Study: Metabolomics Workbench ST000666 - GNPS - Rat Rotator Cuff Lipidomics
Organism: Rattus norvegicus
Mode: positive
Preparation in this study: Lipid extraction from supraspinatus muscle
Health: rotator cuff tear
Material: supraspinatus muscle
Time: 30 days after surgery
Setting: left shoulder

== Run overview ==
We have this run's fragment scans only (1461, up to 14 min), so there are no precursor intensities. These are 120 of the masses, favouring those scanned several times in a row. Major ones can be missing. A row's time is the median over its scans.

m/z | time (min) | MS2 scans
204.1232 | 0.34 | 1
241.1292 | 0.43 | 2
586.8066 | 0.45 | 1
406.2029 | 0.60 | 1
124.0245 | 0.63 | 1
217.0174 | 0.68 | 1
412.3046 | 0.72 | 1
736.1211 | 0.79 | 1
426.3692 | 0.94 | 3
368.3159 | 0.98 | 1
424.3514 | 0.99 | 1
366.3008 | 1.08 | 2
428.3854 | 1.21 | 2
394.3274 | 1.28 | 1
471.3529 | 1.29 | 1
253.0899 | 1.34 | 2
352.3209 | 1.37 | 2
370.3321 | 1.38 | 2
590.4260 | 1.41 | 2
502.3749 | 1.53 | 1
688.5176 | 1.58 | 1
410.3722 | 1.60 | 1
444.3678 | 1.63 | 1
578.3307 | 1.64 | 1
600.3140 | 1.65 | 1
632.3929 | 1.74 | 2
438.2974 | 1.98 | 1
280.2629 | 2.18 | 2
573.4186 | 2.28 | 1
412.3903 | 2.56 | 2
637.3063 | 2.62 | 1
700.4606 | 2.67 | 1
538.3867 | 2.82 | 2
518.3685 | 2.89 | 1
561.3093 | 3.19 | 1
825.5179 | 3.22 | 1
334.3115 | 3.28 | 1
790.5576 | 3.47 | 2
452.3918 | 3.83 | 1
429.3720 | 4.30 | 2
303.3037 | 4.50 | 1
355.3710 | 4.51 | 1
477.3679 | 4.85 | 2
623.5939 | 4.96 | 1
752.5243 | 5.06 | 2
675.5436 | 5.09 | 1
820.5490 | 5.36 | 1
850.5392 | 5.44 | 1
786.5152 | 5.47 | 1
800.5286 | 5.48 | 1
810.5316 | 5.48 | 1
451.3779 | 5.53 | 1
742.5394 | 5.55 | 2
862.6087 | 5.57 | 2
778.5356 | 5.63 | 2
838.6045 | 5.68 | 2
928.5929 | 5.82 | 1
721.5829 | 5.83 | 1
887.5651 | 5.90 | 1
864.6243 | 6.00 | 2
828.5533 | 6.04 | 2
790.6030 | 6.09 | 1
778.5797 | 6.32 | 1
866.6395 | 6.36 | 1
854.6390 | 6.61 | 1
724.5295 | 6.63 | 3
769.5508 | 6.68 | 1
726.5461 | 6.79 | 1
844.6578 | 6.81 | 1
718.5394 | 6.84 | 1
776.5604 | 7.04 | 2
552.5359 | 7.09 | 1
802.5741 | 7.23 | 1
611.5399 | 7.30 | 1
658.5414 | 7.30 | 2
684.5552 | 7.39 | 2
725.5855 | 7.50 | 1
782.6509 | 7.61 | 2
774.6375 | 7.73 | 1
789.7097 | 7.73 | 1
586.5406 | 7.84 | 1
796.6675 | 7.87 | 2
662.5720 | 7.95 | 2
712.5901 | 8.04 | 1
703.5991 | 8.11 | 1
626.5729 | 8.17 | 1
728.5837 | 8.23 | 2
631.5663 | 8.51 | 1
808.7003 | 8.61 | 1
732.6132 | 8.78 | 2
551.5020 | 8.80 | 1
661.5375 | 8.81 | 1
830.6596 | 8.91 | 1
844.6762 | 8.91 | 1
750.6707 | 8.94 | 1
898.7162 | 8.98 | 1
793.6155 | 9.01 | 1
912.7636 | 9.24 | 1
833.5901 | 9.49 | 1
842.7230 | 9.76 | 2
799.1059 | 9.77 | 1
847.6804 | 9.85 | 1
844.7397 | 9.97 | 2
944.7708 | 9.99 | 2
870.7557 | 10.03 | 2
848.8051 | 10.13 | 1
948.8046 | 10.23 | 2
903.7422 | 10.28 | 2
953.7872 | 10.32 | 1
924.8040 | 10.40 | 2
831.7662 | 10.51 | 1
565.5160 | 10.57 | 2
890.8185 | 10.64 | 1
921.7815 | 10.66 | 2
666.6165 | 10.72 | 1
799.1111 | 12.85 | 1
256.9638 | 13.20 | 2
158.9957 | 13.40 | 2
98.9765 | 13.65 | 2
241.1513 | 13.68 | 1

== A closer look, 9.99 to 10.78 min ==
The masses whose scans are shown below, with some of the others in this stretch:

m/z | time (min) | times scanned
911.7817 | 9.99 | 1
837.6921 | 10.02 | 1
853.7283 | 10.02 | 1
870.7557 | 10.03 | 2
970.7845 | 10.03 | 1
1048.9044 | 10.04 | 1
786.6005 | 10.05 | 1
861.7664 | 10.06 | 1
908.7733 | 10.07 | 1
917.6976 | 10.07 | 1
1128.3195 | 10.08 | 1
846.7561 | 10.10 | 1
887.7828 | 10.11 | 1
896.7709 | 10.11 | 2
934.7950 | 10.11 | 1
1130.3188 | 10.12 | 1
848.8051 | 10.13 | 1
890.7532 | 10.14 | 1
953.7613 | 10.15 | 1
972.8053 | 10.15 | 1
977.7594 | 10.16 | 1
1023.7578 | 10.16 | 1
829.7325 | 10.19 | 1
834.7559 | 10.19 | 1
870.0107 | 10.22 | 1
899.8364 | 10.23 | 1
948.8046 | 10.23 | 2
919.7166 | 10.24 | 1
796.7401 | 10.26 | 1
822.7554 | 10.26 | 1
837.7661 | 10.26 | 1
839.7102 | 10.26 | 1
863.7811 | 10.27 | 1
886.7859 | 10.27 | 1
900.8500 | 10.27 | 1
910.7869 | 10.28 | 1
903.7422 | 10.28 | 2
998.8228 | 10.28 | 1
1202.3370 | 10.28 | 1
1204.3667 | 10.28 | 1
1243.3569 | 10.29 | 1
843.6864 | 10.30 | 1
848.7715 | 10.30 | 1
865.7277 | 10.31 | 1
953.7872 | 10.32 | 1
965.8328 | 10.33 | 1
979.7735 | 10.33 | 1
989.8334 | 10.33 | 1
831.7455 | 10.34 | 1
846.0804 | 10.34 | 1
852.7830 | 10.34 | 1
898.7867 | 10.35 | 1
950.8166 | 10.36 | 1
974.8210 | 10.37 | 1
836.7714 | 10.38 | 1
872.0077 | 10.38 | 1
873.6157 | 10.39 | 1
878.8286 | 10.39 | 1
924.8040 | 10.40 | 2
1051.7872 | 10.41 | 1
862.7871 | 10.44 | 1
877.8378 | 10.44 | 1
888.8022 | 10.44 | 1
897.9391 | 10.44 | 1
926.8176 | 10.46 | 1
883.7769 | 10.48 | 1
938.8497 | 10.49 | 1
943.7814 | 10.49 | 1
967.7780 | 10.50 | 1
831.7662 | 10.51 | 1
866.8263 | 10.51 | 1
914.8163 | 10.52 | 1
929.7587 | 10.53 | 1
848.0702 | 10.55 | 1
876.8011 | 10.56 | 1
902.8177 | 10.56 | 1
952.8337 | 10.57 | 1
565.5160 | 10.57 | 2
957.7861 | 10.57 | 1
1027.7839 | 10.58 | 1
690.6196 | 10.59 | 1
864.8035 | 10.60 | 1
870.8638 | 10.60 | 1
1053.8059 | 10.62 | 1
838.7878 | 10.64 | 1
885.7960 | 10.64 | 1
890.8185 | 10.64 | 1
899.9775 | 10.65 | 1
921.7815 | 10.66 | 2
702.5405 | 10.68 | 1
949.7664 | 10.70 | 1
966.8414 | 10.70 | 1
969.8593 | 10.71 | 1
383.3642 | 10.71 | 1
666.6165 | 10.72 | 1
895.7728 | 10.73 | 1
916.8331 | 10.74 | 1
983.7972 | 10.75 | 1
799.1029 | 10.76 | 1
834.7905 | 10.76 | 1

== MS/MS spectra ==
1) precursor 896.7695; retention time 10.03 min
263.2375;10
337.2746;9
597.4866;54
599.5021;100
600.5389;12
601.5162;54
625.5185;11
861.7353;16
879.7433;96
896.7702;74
triacylglycerol; TG 54:6; C57H98O6; [M+NH4]+.
Assigned peaks:
- 896.7702: precursor
- 879.7433: C57H99O6+ (loss of NH3)
- 861.7353: C57H97O5+ (loss of H2O + NH3)
- 625.5185: C41H69O4+
- 600.5389: C39H70NO3+
- 599.5021: C39H67O4+
- 597.4866: C39H65O4+
- 337.2746: C21H37O3+
- 263.2375: C18H31O+

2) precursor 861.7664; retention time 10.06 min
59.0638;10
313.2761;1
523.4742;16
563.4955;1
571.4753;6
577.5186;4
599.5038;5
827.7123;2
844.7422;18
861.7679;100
Ion formula probably C53H101N2O6+. Estimated probability 0.61.
Assigned peaks:
- 861.7679: precursor
- 844.7422: C53H98NO6+ (loss of NH3)
- 523.4742: C33H63O4+

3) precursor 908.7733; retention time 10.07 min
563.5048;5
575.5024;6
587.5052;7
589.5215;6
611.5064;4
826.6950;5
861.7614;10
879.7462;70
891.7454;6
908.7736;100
Ion formula probably C58H102NO6+.
Assigned peaks:
- 908.7736: precursor
- 891.7454: C58H99O6+ (loss of NH3)
- 879.7462: C57H99O6+ (loss of CH3N)
- 861.7614: C57H99NO4+•
- 826.6950: C52H92NO6+ (loss of C6H10)
- 611.5064: C40H67O4+
- 589.5215: C38H69O4+
- 587.5052: C38H67O4+
- 575.5024: C37H67O4+
- 563.5048: C36H67O4+

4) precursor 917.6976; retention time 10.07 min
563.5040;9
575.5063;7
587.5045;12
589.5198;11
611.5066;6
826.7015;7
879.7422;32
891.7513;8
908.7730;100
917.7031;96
Comes out with scan 1, and together they fit one molecule, C57H98O6, as [M+NH4]+ there and [M+K]+ here. The ion is then C57H98KO6+.

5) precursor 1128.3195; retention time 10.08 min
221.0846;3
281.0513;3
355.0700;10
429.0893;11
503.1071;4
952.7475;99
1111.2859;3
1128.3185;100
Reads as siloxane background ion. A better scan would help confirm this. Estimated probability 0.93.

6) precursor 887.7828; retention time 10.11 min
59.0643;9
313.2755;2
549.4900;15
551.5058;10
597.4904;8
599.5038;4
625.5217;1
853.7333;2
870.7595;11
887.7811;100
Ion formula probably C55H103N2O6+. Estimated probability 0.67.
Assigned peaks:
- 887.7811: precursor
- 870.7595: C55H100NO6+ (loss of NH3)
- 599.5038: C39H67O4+
- 551.5058: C35H67O4+
- 549.4900: C35H65O4+
- 313.2755: C19H37O3+

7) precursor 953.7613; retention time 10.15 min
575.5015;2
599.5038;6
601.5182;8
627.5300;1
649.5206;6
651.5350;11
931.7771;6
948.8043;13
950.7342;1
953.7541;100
Ion formula probably C61H102NaO6+. Estimated probability 0.80. Likely class: Glycerolipids.
Assigned peaks:
- 953.7541: precursor
- 627.5300: C39H72NaO4+

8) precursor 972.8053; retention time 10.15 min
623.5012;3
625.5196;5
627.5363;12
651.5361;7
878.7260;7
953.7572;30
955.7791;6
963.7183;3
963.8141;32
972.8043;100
The ion is C63H106NO6+.

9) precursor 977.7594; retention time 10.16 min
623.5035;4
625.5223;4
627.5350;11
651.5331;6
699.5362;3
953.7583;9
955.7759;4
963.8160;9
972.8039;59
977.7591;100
Ion formula probably C63H102NaO6+.

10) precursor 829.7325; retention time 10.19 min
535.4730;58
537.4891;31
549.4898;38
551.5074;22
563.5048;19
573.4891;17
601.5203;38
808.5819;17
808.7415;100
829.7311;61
Ion formula probably C53H97O6+. Estimated probability 0.60.
Assigned peaks:
- 829.7311: precursor
- 601.5203: C39H69O4+
- 573.4891: C37H65O4+
- 563.5048: C36H67O4+
- 549.4898: C35H65O4+
- 537.4891: C34H65O4+
- 535.4730: C34H63O4+

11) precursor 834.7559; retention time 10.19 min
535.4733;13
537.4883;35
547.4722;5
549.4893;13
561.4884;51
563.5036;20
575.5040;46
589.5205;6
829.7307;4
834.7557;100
[M+NH4]+ of TG 49:2, C52H96O6 (rule-based lipid annotation). Only the total of carbons and double bonds is known.
Assigned peaks:
- 834.7557: precursor
- 589.5205: C38H69O4+
- 575.5040: C37H67O4+
- 563.5036: C36H67O4+
- 561.4884: C36H65O4+
- 549.4893: C35H65O4+
- 547.4722: C35H63O4+
- 537.4883: C34H65O4+
- 535.4733: C34H63O4+

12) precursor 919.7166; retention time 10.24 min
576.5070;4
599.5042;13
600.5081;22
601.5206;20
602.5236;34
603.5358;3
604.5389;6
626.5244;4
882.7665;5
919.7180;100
Ion formula probably C57H100KO6+. Another ion of the same compound would help confirm this.

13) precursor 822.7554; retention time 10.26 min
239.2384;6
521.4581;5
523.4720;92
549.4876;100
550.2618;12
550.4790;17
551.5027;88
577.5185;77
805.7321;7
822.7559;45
Lipid: TG 48:1 (C51H96O6, [M+NH4]+).
Assigned peaks:
- 822.7559: precursor
- 805.7321: C51H97O6+ (loss of NH3)
- 577.5185: C37H69O4+
- 551.5027: C35H67O4+
- 549.4876: C35H65O4+
- 523.4720: C33H63O4+
- 521.4581: C33H61O4+
- 239.2384: C16H31O+

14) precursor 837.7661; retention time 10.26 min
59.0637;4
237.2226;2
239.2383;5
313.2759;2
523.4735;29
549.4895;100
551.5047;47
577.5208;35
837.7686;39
Ion formula probably C51H101N2O6+. Another ion of the same compound would help confirm this. Estimated probability 0.86.
Assigned peaks:
- 837.7686: precursor
- 577.5208: C37H69O4+
- 551.5047: C35H67O4+
- 549.4895: C35H65O4+
- 523.4735: C33H63O4+
- 239.2383: C16H31O+

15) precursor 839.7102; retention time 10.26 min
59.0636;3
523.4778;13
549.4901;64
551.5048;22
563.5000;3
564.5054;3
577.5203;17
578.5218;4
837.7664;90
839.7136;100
Appears at about the same time as scan 11, and together they fit one molecule, C52H96O6, as [M+NH4]+ there and [M+Na]+ here. So this ion is probably C52H96NaO6+.

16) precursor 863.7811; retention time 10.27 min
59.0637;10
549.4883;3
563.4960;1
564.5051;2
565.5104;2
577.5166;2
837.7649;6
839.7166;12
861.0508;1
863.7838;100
Ion formula probably C53H103N2O6+. Another ion of the same compound would help confirm this.

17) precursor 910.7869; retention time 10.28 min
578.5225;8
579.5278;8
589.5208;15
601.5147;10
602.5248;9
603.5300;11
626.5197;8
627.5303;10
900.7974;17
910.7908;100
[M+NH4]+ of TG 55:6, C58H100O6 (rule-based lipid annotation).
Assigned peaks:
- 910.7908: precursor
- 602.5248: C39H70O4+•
- 589.5208: C38H69O4+

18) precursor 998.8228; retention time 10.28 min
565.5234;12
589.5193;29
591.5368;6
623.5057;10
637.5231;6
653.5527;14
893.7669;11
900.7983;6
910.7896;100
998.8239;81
Ion formula probably C65H108NO6+. A better scan would help confirm this. Estimated probability 0.75.
Assigned peaks:
- 998.8239: precursor
- 910.7896: C58H104NO6+ (loss of C7H4)
- 893.7669: C61H99NO3+•
- 653.5527: C43H73O4+
- 623.5057: C41H67O4+
- 591.5368: C38H71O4+
- 589.5193: C38H69O4+
- 565.5234: C39H67NO+•

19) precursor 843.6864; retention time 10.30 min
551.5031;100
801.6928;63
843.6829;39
Elutes with scan 13, and together they fit one molecule, C51H96O6, as [M+NH4]+ there and [M+K]+ here. That would make the ion C51H96KO6+.
Assigned peaks:
- 843.6829: precursor
- 551.5031: C35H67O4+

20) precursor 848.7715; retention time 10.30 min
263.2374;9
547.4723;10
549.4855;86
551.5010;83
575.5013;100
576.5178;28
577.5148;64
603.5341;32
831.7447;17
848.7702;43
The ion is C53H102NO6+. Estimated probability 1.00.
Assigned peaks:
- 848.7702: precursor
- 831.7447: C53H99O6+ (loss of NH3)
- 603.5341: C39H71O4+
- 576.5178: C33H70NO6+
- 575.5013: C37H67O4+
- 551.5010: C35H67O4+
- 549.4855: C35H65O4+
- 547.4723: C35H63O4+
- 263.2374: C18H31O+

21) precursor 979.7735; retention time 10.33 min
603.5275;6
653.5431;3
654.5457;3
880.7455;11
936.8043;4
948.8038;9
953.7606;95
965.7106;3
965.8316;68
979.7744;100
Ion formula probably C63H104NaO6+.

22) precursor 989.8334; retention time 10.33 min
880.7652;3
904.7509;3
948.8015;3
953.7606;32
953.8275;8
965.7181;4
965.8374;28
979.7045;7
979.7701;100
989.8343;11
Ion formula probably C63H109N2O6+. Another ion of the same compound would help confirm this. Much of the strong signal is not assigned to this ion.

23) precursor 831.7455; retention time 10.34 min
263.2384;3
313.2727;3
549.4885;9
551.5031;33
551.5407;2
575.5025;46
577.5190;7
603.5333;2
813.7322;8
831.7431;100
Ion C53H99O6+, likely [M+H]+ of C53H98O6; structure open. Estimated probability 0.97. Likely class: Glycerolipids.
Assigned peaks:
- 831.7431: precursor
- 813.7322: C53H97O5+ (loss of H2O)
- 603.5333: C39H71O4+
- 577.5190: C37H69O4+
- 575.5025: C37H67O4+
- 551.5407: C36H71O3+
- 551.5031: C35H67O4+
- 549.4885: C35H65O4+
- 313.2727: C19H37O3+
- 263.2384: C18H31O+

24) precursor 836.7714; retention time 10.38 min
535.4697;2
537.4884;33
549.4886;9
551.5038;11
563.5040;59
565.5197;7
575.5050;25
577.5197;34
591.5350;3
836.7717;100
Lipid: TG 49:1 (C52H98O6, [M+NH4]+). Only the total of carbons and double bonds is known.
Assigned peaks:
- 836.7717: precursor
- 591.5350: C38H71O4+
- 577.5197: C37H69O4+
- 565.5197: C36H69O4+
- 563.5040: C36H67O4+
- 551.5038: C35H67O4+
- 549.4886: C35H65O4+
- 537.4884: C34H65O4+

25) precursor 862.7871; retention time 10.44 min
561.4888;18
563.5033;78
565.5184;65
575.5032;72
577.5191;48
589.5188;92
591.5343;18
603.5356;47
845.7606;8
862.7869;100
[M+NH4]+ of TG 51:2, C54H100O6 (rule-based lipid annotation).
Assigned peaks:
- 862.7869: precursor
- 845.7606: C54H101O6+ (loss of NH3)
- 603.5356: C39H71O4+
- 591.5343: C38H71O4+
- 589.5188: C38H69O4+
- 577.5191: C37H69O4+
- 575.5032: C37H67O4+
- 565.5184: C36H69O4+
- 563.5033: C36H67O4+
- 561.4888: C36H65O4+

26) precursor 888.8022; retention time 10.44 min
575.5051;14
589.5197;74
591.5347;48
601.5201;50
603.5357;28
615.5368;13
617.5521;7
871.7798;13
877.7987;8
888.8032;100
Lipid: TG 53:3 (C56H102O6, [M+NH4]+). Sum composition; the individual chains are not resolved.
Assigned peaks:
- 888.8032: precursor
- 871.7798: C56H103O6+ (loss of NH3)
- 617.5521: C40H73O4+
- 615.5368: C40H71O4+
- 603.5357: C39H71O4+
- 601.5201: C39H69O4+
- 591.5347: C38H71O4+
- 589.5197: C38H69O4+
- 575.5051: C37H67O4+

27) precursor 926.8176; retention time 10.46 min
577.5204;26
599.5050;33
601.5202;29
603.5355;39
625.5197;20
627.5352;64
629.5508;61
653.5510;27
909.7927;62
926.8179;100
Lipid: TG 56:5 (C59H104O6, [M+NH4]+).
Assigned peaks:
- 926.8179: precursor
- 909.7927: C59H105O6+ (loss of NH3)
- 653.5510: C43H73O4+
- 629.5508: C41H73O4+
- 627.5352: C41H71O4+
- 625.5197: C41H69O4+
- 603.5355: C39H71O4+
- 601.5202: C39H69O4+
- 599.5050: C39H67O4+
- 577.5204: C37H69O4+

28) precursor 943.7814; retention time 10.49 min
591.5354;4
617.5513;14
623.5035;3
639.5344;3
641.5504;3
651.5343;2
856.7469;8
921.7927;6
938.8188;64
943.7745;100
Ion formula probably C62H103O6+. A better scan would help confirm this.

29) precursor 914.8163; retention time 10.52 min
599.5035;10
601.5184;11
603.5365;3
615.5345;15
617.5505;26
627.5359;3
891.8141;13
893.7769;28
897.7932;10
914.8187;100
Level 3: TG 55:4 | C58H104O6 | [M+NH4]+.
Assigned peaks:
- 914.8187: precursor
- 897.7932: C58H105O6+ (loss of NH3)
- 627.5359: C41H71O4+
- 617.5505: C40H73O4+
- 615.5345: C40H71O4+
- 603.5365: C39H71O4+
- 601.5184: C39H69O4+
- 599.5035: C39H67O4+

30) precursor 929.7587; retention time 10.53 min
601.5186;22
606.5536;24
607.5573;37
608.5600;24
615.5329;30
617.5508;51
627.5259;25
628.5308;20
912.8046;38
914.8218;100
The ion is C59H102NaO6+. Another ion of the same compound would help confirm this.

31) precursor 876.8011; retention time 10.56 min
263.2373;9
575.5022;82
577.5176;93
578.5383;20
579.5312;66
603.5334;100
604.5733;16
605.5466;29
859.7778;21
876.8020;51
[M+NH4]+ of TG 52:2, C55H102O6 (rule-based lipid annotation). Sum composition; the individual chains are not resolved.
Assigned peaks:
- 876.8020: precursor
- 859.7778: C55H103O6+ (loss of NH3)
- 603.5334: C39H71O4+
- 577.5176: C37H69O4+
- 575.5022: C37H67O4+
- 263.2373: C18H31O+

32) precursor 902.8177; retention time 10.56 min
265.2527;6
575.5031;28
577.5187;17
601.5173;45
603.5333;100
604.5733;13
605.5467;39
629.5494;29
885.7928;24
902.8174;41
[M+NH4]+ of TG 54:3, C57H104O6 (rule-based lipid annotation).
Assigned peaks:
- 902.8174: precursor
- 885.7928: C57H105O6+ (loss of NH3)
- 629.5494: C41H73O4+
- 603.5333: C39H71O4+
- 601.5173: C39H69O4+
- 577.5187: C37H69O4+
- 575.5031: C37H67O4+
- 265.2527: C18H33O+

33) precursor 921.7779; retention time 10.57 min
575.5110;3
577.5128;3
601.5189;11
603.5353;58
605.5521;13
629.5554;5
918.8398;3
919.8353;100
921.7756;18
Ion formula probably C60H103O6+. The selected precursor is its M+2 isotope peak.

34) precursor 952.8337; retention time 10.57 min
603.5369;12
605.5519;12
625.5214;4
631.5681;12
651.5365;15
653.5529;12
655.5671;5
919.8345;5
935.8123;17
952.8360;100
The ion is C61H110NO6+. Estimated probability 1.00. Likely class: Glycerolipids.
Assigned peaks:
- 952.8360: precursor
- 935.8123: C61H107O6+ (loss of NH3)
- 655.5671: C43H75O4+
- 653.5529: C43H73O4+
- 651.5365: C43H71O4+
- 631.5681: C41H75O4+
- 625.5214: C41H69O4+
- 605.5519: C39H73O4+
- 603.5369: C39H71O4+

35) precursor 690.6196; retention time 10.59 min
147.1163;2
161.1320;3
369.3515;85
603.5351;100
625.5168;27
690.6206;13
The ion is C47H80NO2+. Estimated probability 0.99. Likely class: Steroids and steroid derivatives.
Assigned peaks:
- 690.6206: precursor
- 603.5351: C42H69NO+•
- 369.3515: C27H45+

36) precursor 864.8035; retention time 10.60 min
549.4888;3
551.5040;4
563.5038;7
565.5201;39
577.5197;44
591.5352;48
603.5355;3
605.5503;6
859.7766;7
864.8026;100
Level 3: TG 51:1 | C54H102O6 | [M+NH4]+.
Assigned peaks:
- 864.8026: precursor
- 605.5503: C39H73O4+
- 591.5352: C38H71O4+
- 577.5197: C37H69O4+
- 565.5201: C36H69O4+
- 563.5038: C36H67O4+
- 551.5040: C35H67O4+
- 549.4888: C35H65O4+

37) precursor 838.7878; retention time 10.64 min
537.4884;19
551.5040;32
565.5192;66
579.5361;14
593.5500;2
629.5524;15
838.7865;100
[M+NH4]+ of TG 49:0, C52H100O6 (rule-based lipid annotation).
Assigned peaks:
- 838.7865: precursor
- 579.5361: C37H71O4+
- 565.5192: C36H69O4+
- 551.5040: C35H67O4+
- 537.4884: C34H65O4+

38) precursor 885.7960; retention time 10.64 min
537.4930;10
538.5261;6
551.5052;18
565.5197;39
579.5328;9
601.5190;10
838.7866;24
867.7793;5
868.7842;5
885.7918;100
Ion formula probably C57H105O6+.
Assigned peaks:
- 885.7918: precursor
- 868.7842: C57H104O5+•
- 867.7793: C57H103O5+ (loss of H2O)
- 601.5190: C39H69O4+
- 579.5328: C37H71O4+
- 565.5197: C36H69O4+
- 551.5052: C35H67O4+

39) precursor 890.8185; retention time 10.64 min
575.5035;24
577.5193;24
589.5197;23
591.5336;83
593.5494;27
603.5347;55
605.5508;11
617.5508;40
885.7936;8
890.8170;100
[M+NH4]+ of TG 53:2, C56H104O6 (rule-based lipid annotation).
Assigned peaks:
- 890.8170: precursor
- 617.5508: C40H73O4+
- 605.5508: C39H73O4+
- 603.5347: C39H71O4+
- 593.5494: C38H73O4+
- 591.5336: C38H71O4+
- 589.5197: C38H69O4+
- 577.5193: C37H69O4+
- 575.5035: C37H67O4+

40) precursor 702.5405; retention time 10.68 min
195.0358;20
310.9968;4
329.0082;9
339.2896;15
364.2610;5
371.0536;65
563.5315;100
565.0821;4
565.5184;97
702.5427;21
Formula candidates: C39H77NO7P+ 0.23.

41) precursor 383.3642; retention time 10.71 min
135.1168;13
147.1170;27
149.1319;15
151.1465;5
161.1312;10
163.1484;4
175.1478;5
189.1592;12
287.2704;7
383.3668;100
Formula candidates: C23H47N2O2+ 0.34. Low-mass fragments fit 163.1484 C12H19+, 149.1319 C11H17+, 147.1170 C11H15+, 135.1168 C10H15+.

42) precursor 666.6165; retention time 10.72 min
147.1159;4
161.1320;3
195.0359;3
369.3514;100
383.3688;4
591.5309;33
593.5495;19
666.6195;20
cholesteryl ester; CE 18:2; C45H76O2; [M+NH4]+. Double-bond position and branching are not determined.
Assigned peaks:
- 666.6195: precursor
- 369.3514: C27H45+

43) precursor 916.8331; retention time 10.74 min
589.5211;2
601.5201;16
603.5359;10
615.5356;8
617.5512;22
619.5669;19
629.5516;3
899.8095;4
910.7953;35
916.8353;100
triacylglycerol; TG 55:3; C58H106O6; [M+NH4]+. Only the total of carbons and double bonds is known.
Assigned peaks:
- 916.8353: precursor
- 899.8095: C58H107O6+ (loss of NH3)
- 629.5516: C41H73O4+
- 619.5669: C40H75O4+
- 617.5512: C40H73O4+
- 615.5356: C40H71O4+
- 603.5359: C39H71O4+
- 601.5201: C39H69O4+
- 589.5211: C38H69O4+

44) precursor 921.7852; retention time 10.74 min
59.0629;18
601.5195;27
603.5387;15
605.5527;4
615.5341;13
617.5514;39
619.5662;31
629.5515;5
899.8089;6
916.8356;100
Ion formula probably C58H106NaO6+. Estimated probability 0.73.
Assigned peaks:
- 605.5527: C39H73O4+
- 603.5387: C39H71O4+

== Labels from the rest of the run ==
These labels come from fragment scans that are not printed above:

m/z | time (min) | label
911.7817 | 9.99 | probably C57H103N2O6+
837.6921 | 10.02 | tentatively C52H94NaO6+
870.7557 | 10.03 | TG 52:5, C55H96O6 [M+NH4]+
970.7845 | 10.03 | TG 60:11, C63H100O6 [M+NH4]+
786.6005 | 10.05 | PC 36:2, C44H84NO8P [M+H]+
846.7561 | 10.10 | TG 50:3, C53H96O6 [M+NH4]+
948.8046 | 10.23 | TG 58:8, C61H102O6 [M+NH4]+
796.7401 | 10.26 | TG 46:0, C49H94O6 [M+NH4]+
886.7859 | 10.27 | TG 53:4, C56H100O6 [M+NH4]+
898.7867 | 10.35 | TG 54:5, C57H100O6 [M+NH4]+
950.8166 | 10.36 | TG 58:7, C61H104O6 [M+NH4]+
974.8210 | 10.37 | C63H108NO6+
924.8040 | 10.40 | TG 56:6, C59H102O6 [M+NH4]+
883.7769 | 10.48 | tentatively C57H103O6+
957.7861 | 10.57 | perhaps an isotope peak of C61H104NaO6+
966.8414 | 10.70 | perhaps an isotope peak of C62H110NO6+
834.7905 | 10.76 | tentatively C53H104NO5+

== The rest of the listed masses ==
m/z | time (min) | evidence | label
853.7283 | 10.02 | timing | probably [M+H]+ of the molecule that gives 870.7557 (TG 52:5)
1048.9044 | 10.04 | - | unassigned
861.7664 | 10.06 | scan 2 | tentatively C53H101N2O6+
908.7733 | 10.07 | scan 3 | tentatively C58H102NO6+
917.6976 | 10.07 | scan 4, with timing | probably [M+K]+ of the molecule that gives 896.7709 (TG 54:6)
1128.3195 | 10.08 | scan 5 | probably a siloxane background ion
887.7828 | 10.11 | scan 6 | tentatively C55H103N2O6+
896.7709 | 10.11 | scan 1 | TG 54:6, C57H98O6 [M+NH4]+
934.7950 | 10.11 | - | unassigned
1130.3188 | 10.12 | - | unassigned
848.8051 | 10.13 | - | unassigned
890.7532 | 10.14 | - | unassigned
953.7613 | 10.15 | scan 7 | tentatively C61H102NaO6+
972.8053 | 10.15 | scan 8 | probably C63H106NO6+
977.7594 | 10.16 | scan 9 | tentatively C63H102NaO6+
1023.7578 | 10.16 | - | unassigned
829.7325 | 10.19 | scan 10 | tentatively C53H97O6+
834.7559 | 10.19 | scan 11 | TG 49:2, C52H96O6 [M+NH4]+
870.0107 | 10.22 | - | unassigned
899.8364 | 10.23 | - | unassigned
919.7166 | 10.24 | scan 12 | tentatively C57H100KO6+
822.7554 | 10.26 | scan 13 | TG 48:1, C51H96O6 [M+NH4]+
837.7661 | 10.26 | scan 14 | tentatively C51H101N2O6+
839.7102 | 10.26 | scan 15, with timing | probably [M+Na]+ of the molecule that gives 834.7559 (TG 49:2)
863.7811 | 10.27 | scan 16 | tentatively C53H103N2O6+
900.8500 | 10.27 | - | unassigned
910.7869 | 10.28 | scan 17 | TG 55:6, C58H100O6 [M+NH4]+
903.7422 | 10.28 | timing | probably [M+Na]+ of the molecule that gives 898.7867 (TG 54:5)
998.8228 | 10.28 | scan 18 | tentatively C65H108NO6+
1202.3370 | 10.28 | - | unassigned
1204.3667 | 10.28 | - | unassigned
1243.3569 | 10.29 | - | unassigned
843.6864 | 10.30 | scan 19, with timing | probably [M+K]+ of the molecule that gives 822.7554 (TG 48:1)
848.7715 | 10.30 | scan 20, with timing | probably [M+NH4]+ of the molecule that gives 831.7455 (C53H98O6)
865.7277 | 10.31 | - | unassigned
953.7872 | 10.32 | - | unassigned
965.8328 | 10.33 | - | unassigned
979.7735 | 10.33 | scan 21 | tentatively C63H104NaO6+
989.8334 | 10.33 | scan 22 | tentatively C63H109N2O6+ (the spectrum may be mixed)
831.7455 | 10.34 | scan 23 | probably C53H98O6 [M+H]+
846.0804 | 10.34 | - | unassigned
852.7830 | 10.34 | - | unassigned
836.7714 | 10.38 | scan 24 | TG 49:1, C52H98O6 [M+NH4]+
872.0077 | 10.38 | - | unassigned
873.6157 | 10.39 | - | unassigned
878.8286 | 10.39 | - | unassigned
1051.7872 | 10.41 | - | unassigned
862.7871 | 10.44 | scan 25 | TG 51:2, C54H100O6 [M+NH4]+
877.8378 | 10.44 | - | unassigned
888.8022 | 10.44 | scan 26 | TG 53:3, C56H102O6 [M+NH4]+
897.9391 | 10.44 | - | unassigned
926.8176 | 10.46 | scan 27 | TG 56:5, C59H104O6 [M+NH4]+
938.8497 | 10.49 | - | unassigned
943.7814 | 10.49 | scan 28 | tentatively C62H103O6+
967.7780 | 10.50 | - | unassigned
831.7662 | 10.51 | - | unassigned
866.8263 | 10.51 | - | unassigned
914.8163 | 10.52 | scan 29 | TG 55:4, C58H104O6 [M+NH4]+
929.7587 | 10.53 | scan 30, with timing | probably C59H102NaO6+, though it may just be [M+2Na-H]+ of the molecule that gives 902.8177 (TG 54:3)
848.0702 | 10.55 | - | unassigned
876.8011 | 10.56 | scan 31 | TG 52:2, C55H102O6 [M+NH4]+
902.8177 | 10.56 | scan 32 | TG 54:3, C57H104O6 [M+NH4]+
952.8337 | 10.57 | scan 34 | C61H110NO6+
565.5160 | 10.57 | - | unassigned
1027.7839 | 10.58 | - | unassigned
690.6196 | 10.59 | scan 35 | C47H80NO2+
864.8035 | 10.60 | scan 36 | TG 51:1, C54H102O6 [M+NH4]+
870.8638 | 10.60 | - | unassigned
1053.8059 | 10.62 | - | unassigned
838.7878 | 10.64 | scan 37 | TG 49:0, C52H100O6 [M+NH4]+
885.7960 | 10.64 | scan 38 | tentatively C57H105O6+
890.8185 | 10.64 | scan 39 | TG 53:2, C56H104O6 [M+NH4]+
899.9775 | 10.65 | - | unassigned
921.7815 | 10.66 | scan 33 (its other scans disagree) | perhaps an isotope peak of C60H103O6+
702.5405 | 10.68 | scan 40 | unassigned
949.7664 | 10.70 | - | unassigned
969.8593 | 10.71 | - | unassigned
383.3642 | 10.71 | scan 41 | unassigned
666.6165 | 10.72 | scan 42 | CE 18:2, C45H76O2 [M+NH4]+
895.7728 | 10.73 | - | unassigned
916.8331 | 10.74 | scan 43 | TG 55:3, C58H106O6 [M+NH4]+
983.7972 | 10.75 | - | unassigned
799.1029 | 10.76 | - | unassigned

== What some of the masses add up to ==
- At 10.03 min, 2 masses probably come from one molecule, TG 52:5 (C55H96O6): 870.7557 [M+NH4]+ and 853.7283 [M+H]+.
- At 10.11 min, 2 masses probably come from one molecule, TG 54:6 (C57H98O6): 896.7709 [M+NH4]+ and 917.6976 [M+K]+.
- At 10.19 min, 2 masses probably come from one molecule, TG 49:2 (C52H96O6): 834.7559 [M+NH4]+ and 839.7102 [M+Na]+.
- At 10.26 min, 2 masses probably come from one molecule, TG 48:1 (C51H96O6): 822.7554 [M+NH4]+ and 843.6864 [M+K]+.
- At 10.34 min, 2 masses probably come from one molecule, C53H98O6: 831.7455 [M+H]+ and 848.7715 [M+NH4]+.
- At 10.35 min, 2 masses probably come from one molecule, TG 54:5 (C57H100O6): 898.7867 [M+NH4]+ and 903.7422 [M+Na]+.